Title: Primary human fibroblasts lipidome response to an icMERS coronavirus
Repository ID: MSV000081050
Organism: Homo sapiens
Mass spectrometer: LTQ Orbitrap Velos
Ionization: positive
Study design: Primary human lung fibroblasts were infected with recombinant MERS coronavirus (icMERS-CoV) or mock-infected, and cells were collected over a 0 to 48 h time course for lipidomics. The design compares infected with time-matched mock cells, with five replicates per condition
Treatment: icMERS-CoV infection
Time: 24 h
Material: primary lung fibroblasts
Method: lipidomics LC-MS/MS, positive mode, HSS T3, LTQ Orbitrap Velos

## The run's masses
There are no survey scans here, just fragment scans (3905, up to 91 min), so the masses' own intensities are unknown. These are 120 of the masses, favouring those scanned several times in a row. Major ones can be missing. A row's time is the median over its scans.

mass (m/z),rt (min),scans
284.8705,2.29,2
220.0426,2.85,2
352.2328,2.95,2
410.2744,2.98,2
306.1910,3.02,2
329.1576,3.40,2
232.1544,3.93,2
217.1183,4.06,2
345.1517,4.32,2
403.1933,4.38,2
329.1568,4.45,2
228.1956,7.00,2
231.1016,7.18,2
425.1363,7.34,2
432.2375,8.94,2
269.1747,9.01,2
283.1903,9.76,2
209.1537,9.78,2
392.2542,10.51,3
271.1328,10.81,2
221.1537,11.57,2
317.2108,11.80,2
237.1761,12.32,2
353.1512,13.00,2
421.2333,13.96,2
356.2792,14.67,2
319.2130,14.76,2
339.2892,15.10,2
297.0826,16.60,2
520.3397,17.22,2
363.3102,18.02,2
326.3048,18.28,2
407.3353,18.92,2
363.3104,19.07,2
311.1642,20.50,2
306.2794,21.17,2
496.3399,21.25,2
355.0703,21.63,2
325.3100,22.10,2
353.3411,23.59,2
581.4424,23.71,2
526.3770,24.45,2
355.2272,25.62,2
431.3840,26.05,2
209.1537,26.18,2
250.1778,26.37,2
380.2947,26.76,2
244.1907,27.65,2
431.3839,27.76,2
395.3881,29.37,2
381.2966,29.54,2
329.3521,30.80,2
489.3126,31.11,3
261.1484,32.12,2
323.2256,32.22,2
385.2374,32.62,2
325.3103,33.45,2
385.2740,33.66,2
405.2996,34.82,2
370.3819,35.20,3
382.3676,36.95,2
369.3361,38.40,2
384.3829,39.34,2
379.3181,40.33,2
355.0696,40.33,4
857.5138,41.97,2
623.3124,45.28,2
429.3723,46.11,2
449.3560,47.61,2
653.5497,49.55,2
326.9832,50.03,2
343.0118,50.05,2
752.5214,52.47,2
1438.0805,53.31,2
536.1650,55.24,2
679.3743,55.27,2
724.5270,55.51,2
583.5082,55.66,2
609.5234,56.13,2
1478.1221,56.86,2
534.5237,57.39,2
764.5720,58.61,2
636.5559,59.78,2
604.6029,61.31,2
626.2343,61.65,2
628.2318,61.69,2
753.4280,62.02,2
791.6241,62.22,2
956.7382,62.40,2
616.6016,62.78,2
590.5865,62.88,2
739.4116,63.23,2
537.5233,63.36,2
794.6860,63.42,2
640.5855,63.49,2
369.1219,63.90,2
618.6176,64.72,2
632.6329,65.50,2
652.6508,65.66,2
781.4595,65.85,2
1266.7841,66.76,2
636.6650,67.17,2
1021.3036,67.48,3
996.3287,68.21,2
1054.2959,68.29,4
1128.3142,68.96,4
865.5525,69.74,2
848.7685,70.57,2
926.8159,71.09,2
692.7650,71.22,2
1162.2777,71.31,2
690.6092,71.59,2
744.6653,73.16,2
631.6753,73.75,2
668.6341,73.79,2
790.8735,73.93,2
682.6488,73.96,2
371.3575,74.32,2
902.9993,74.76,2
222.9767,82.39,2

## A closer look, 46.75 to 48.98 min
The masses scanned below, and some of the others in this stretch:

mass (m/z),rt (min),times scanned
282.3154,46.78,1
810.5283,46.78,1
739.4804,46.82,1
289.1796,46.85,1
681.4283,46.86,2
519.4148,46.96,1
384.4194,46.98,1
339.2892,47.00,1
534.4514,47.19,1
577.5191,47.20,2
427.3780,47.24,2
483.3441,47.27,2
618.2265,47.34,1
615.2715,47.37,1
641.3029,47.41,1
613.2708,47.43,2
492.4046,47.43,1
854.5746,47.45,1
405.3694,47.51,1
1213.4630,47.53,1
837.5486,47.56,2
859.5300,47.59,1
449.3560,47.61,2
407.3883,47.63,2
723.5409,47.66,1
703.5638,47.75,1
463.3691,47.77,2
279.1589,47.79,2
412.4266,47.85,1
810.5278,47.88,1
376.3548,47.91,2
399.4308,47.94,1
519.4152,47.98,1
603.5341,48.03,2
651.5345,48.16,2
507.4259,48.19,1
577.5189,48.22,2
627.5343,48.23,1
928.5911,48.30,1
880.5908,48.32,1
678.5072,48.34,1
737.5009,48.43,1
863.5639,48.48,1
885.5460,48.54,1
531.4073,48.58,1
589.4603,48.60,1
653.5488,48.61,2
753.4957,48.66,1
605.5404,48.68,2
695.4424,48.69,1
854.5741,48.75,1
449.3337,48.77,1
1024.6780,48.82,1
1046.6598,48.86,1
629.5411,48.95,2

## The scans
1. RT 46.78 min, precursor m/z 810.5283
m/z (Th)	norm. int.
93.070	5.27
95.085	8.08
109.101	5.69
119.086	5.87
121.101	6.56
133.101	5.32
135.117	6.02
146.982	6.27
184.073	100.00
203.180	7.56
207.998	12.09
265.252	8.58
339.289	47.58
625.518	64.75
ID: Likely formula C44H76NO10P ([M+H]+, ion C44H77NO10P+). (p = 0.99). Likely class: Glycerophospholipids.
Annotated peaks:
- 339.289 = C21H39O3+
- 265.252 = C18H33O+
- 203.180 = C15H23+
- 184.073 = C5H15NO4P+
- 135.117 = C10H15+
- 133.101 = C10H13+
- 121.101 = C9H13+
- 119.086 = C9H11+
- 109.101 = C8H13+
- 95.085 = C7H11+
- 93.070 = C7H9+

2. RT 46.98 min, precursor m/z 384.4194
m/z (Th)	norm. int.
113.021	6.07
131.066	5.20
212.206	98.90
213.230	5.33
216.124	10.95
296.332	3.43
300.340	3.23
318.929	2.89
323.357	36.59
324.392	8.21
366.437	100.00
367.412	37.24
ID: Tentative composition C25H54NO+. This scan alone may not settle the call.

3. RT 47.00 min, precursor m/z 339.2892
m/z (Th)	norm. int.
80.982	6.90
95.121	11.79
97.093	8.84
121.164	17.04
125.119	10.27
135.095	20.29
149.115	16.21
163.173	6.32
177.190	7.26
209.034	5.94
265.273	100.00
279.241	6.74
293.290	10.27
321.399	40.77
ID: The ion is C21H39O3+. This scan alone may not settle the call. Some main peaks are unassigned, so the spectrum may be mixed.

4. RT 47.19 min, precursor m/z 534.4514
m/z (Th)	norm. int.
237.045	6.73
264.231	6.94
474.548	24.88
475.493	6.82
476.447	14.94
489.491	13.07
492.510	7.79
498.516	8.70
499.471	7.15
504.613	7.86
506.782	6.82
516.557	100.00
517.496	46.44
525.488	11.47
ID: Tentative composition C33H60NO4+. Some main peaks are unassigned, so the spectrum may be mixed.

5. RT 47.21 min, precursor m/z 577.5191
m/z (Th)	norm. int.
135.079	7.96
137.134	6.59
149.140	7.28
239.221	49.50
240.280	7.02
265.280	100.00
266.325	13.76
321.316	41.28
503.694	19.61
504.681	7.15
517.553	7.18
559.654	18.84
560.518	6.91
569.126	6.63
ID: The ion is C37H69O4+. This scan alone may not settle the call. Some main peaks are unassigned, so the spectrum may be mixed.

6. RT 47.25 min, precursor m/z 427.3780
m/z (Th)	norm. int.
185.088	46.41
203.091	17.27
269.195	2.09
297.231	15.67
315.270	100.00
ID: The ion is C26H51O4+. This scan alone may not settle the call. Some main peaks are unassigned, so the spectrum may be mixed.

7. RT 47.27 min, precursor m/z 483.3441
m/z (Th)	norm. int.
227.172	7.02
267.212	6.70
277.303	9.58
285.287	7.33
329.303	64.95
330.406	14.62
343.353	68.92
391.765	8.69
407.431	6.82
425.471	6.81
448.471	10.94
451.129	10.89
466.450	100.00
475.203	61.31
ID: The ion is C29H48NaO4+. This scan alone may not settle the call.

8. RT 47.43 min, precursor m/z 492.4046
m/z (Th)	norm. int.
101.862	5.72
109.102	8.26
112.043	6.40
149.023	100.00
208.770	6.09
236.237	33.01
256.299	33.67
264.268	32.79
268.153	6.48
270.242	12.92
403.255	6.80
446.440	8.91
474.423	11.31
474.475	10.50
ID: The ion is C30H54NO4+. (p = 0.92).
Annotated peaks:
- 270.242 = C16H32NO2+
- 268.153 = C14H22NO4+
- 264.268 = C18H34N+
- 256.299 = C17H38N+
- 236.237 = C16H30N+
- 149.023 = C8H5O3+
- 109.102 = C8H13+

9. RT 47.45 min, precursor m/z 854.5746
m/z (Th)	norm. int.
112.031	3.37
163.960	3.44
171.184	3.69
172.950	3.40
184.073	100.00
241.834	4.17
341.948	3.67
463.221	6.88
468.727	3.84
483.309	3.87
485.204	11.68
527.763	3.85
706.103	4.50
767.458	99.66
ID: Tentative composition C43H85NO13P+. This ion alone may not settle the call.

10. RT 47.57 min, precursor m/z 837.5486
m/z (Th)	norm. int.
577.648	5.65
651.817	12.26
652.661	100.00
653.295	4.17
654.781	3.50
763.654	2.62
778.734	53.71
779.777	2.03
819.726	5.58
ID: Tentative composition C43H82O13P+. This ion alone may not settle the call. Some main peaks are unassigned, so the spectrum may be mixed.

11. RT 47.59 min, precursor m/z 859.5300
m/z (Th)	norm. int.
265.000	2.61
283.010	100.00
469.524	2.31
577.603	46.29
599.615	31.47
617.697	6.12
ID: Tentative composition C43H81NaO13P+. This scan alone may not settle the call.

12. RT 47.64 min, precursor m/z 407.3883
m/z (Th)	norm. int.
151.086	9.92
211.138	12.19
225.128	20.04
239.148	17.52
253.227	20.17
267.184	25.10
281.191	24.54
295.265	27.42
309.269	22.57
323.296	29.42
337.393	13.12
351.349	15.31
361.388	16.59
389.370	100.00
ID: The ion is C27H51O2+. This scan alone may not settle the call. Some main peaks are unassigned, so the spectrum may be mixed.

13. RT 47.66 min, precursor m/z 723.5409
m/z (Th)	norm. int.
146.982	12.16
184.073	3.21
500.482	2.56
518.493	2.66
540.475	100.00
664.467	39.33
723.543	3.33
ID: [M+Na]+ of SM 34:2;O2, C39H77N2O6P. (p = 0.98).
Annotated peaks:
- 723.543 = C39H77N2NaO6P+ (precursor)
- 664.467 = C36H68NNaO6P+ loss of C3H9N
- 146.982 = C2H5NaO4P+

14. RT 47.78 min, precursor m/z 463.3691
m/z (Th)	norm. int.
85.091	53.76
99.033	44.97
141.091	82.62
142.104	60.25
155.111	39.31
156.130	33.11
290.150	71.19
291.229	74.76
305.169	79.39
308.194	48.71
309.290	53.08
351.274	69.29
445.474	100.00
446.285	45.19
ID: Fragments with one fitting formula: 141.091 C8H13O2+.

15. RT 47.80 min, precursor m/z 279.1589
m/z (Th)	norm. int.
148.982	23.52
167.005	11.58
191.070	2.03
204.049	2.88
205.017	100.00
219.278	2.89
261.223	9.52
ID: The ion is C16H23O4+. This scan alone may not settle the call. Some main peaks are unassigned, so the spectrum may be mixed.

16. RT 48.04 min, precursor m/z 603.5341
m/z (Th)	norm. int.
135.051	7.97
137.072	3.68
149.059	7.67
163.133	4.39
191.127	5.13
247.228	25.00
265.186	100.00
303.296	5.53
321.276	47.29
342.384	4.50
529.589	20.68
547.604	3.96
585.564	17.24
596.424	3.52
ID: Tentative composition C39H71O4+.

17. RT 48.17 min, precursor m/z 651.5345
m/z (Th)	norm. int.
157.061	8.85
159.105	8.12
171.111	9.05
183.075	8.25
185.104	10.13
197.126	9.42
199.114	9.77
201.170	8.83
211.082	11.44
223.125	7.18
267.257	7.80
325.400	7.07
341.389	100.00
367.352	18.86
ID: The ion is C43H71O4+. This scan alone may not settle the call. Some main peaks are unassigned, so the spectrum may be mixed.

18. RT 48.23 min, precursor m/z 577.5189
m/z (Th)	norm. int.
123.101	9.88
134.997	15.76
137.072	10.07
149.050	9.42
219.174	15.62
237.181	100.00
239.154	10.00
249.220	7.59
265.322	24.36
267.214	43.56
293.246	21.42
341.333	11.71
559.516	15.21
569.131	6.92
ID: The ion is C37H69O4+. This scan alone may not settle the call.

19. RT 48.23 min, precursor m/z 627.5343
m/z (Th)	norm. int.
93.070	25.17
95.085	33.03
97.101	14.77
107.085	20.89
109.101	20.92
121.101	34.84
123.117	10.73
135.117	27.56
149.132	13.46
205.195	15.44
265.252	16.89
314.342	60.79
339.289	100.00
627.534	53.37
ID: Tentative composition C41H71O4+.
Annotated peaks:
- 627.534 = C41H71O4+ (precursor)
- 339.289 = C21H39O3+
- 265.252 = C18H33O+
- 205.195 = C15H25+
- 149.132 = C11H17+
- 135.117 = C10H15+
- 123.117 = C9H15+
- 121.101 = C9H13+
- 109.101 = C8H13+
- 107.085 = C8H11+
- 97.101 = C7H13+
- 95.085 = C7H11+
- 93.070 = C7H9+

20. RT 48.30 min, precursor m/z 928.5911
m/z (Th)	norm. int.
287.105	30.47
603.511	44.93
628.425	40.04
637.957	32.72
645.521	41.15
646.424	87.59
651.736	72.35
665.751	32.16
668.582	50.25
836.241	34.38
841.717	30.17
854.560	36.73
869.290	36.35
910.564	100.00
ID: Tentative composition C49H87NO13P+. This scan alone may not settle the call.

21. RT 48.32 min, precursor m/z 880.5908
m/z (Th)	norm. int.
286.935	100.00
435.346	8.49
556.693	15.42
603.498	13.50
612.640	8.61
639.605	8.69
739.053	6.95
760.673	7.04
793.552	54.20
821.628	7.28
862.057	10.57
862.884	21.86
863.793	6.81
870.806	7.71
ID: Tentative composition C45H87NO13P+. Some main peaks are unassigned, so the spectrum may be mixed.

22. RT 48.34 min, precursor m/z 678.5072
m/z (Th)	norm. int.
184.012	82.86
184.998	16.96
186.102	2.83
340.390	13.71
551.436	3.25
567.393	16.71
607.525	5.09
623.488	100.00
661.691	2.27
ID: The ion is C36H73NO8P+. (p = 0.94) Likely class: Glycerophospholipids. This scan alone may not settle the call.

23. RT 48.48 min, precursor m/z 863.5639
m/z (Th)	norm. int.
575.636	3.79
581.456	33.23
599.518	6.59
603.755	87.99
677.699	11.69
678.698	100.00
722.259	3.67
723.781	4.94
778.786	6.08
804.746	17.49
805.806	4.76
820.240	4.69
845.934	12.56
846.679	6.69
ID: Tentative composition C45H84O13P+. This ion alone may not settle the call. Some main peaks are unassigned, so the spectrum may be mixed.

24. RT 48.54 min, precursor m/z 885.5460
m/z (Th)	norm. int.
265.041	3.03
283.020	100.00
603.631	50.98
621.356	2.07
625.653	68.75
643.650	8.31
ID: Likely formula C45H83O13P ([M+Na]+, ion C45H83NaO13P+). Some main peaks are unassigned, so the spectrum may be mixed.

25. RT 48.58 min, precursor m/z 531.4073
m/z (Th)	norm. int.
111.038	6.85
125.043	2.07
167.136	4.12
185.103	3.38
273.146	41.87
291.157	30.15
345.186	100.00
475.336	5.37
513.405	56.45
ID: Tentative composition C30H59O5S+. This scan alone may not settle the call.

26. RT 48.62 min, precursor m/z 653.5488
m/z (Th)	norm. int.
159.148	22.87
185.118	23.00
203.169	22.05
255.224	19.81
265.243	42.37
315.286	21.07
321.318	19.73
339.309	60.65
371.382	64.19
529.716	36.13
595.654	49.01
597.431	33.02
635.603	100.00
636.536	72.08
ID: The ion is C43H73O4+. This scan alone may not settle the call. Some main peaks are unassigned, so the spectrum may be mixed.

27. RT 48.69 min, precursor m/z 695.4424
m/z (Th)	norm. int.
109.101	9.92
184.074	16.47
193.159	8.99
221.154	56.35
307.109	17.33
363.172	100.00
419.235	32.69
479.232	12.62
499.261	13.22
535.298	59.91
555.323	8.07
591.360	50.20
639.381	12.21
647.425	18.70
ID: Neutral losses: C4H8 to 639.381. Fragments with one fitting formula: 109.101 C8H13+.

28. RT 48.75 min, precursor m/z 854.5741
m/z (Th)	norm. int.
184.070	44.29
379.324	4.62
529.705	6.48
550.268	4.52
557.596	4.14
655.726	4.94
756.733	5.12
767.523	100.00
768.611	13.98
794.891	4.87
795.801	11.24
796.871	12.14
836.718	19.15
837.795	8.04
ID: Tentative composition C43H85NO13P+. This ion alone may not settle the call.

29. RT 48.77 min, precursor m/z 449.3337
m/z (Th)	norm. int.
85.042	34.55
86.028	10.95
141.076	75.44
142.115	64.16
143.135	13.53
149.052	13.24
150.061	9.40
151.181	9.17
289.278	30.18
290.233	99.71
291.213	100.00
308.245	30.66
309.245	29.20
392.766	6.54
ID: Fragments with one fitting formula: 141.076 C5H9N4O+.

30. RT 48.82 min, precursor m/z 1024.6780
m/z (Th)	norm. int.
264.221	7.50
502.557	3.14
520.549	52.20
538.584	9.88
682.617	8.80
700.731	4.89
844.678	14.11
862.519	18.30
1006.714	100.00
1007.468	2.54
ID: Tentative composition C52H98NO18+. This scan alone may not settle the call. Some main peaks are unassigned, so the spectrum may be mixed.

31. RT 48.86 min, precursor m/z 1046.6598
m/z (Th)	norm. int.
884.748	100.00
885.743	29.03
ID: Tentative composition C52H97NNaO18+. This ion alone may not settle the call.

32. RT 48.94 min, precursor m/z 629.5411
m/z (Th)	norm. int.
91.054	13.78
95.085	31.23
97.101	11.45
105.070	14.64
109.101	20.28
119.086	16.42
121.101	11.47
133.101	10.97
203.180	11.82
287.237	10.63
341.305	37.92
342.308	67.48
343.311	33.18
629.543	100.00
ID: Fragments with one fitting formula: 133.101 C10H13+, 121.101 C9H13+, 119.086 C9H11+, 109.101 C8H13+, 105.070 C8H9+, 97.101 C7H13+, 95.085 C7H11+, 91.054 C7H7+. Often a marker: 91.054 (benzyl or tropylium); isomers are possible.

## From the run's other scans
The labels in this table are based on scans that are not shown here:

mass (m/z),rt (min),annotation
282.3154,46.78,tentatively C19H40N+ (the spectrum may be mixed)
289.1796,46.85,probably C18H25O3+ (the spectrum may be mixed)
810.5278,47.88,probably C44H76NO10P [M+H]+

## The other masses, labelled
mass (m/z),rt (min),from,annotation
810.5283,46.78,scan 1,probably C44H76NO10P [M+H]+
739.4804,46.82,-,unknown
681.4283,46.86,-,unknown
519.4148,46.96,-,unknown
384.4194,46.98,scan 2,tentatively C25H54NO+
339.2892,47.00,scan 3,probably C21H39O3+ (the spectrum may be mixed)
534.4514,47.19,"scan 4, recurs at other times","tentatively C33H60NO4+ (the spectrum may be mixed) (perhaps background, or a peak's tail)"
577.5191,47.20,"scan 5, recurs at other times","probably C37H69O4+ (the spectrum may be mixed) (perhaps background, or a peak's tail)"
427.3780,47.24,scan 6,probably C26H51O4+ (the spectrum may be mixed)
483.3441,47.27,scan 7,probably C29H48NaO4+
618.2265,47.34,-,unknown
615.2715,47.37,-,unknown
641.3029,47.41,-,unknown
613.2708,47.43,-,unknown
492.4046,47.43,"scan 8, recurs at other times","C30H54NO4+ (perhaps background, or a peak's tail)"
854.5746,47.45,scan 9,tentatively C43H85NO13P+
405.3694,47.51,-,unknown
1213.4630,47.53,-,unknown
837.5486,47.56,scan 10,tentatively C43H82O13P+ (the spectrum may be mixed)
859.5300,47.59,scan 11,tentatively C43H81NaO13P+
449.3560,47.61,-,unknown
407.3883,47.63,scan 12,probably C27H51O2+ (the spectrum may be mixed)
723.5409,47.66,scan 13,"SM 34:2;O2, C39H77N2O6P [M+Na]+"
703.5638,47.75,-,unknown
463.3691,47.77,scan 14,unknown
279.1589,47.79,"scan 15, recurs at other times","probably C16H23O4+ (the spectrum may be mixed) (perhaps background, or a peak's tail)"
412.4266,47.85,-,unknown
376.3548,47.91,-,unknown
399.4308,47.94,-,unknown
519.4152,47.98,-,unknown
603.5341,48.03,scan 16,tentatively C39H71O4+
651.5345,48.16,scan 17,probably C43H71O4+ (the spectrum may be mixed)
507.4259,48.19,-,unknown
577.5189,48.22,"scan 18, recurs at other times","probably C37H69O4+ (perhaps background, or a peak's tail)"
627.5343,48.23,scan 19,tentatively C41H71O4+
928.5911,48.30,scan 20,tentatively C49H87NO13P+
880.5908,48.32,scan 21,tentatively C45H87NO13P+ (the spectrum may be mixed)
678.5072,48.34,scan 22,probably C36H73NO8P+
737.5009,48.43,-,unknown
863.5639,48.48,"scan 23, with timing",probably [M+H]+ of the molecule that gives 885.5460 (C45H83O13P)
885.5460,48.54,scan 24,probably C45H83O13P [M+Na]+ (the spectrum may be mixed)
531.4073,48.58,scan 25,tentatively C30H59O5S+
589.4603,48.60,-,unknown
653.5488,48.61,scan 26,probably C43H73O4+ (the spectrum may be mixed)
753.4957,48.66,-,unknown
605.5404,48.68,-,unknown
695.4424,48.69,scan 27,unknown
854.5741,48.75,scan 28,tentatively C43H85NO13P+
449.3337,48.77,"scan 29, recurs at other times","unknown (perhaps background, or a peak's tail)"
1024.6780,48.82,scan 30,tentatively C52H98NO18+ (the spectrum may be mixed)
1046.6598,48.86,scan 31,tentatively C52H97NNaO18+
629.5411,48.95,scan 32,unknown

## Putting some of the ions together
- At 48.54 min, 2 masses probably come from one molecule, C45H83O13P: 885.5460 [M+Na]+ and 863.5639 [M+H]+.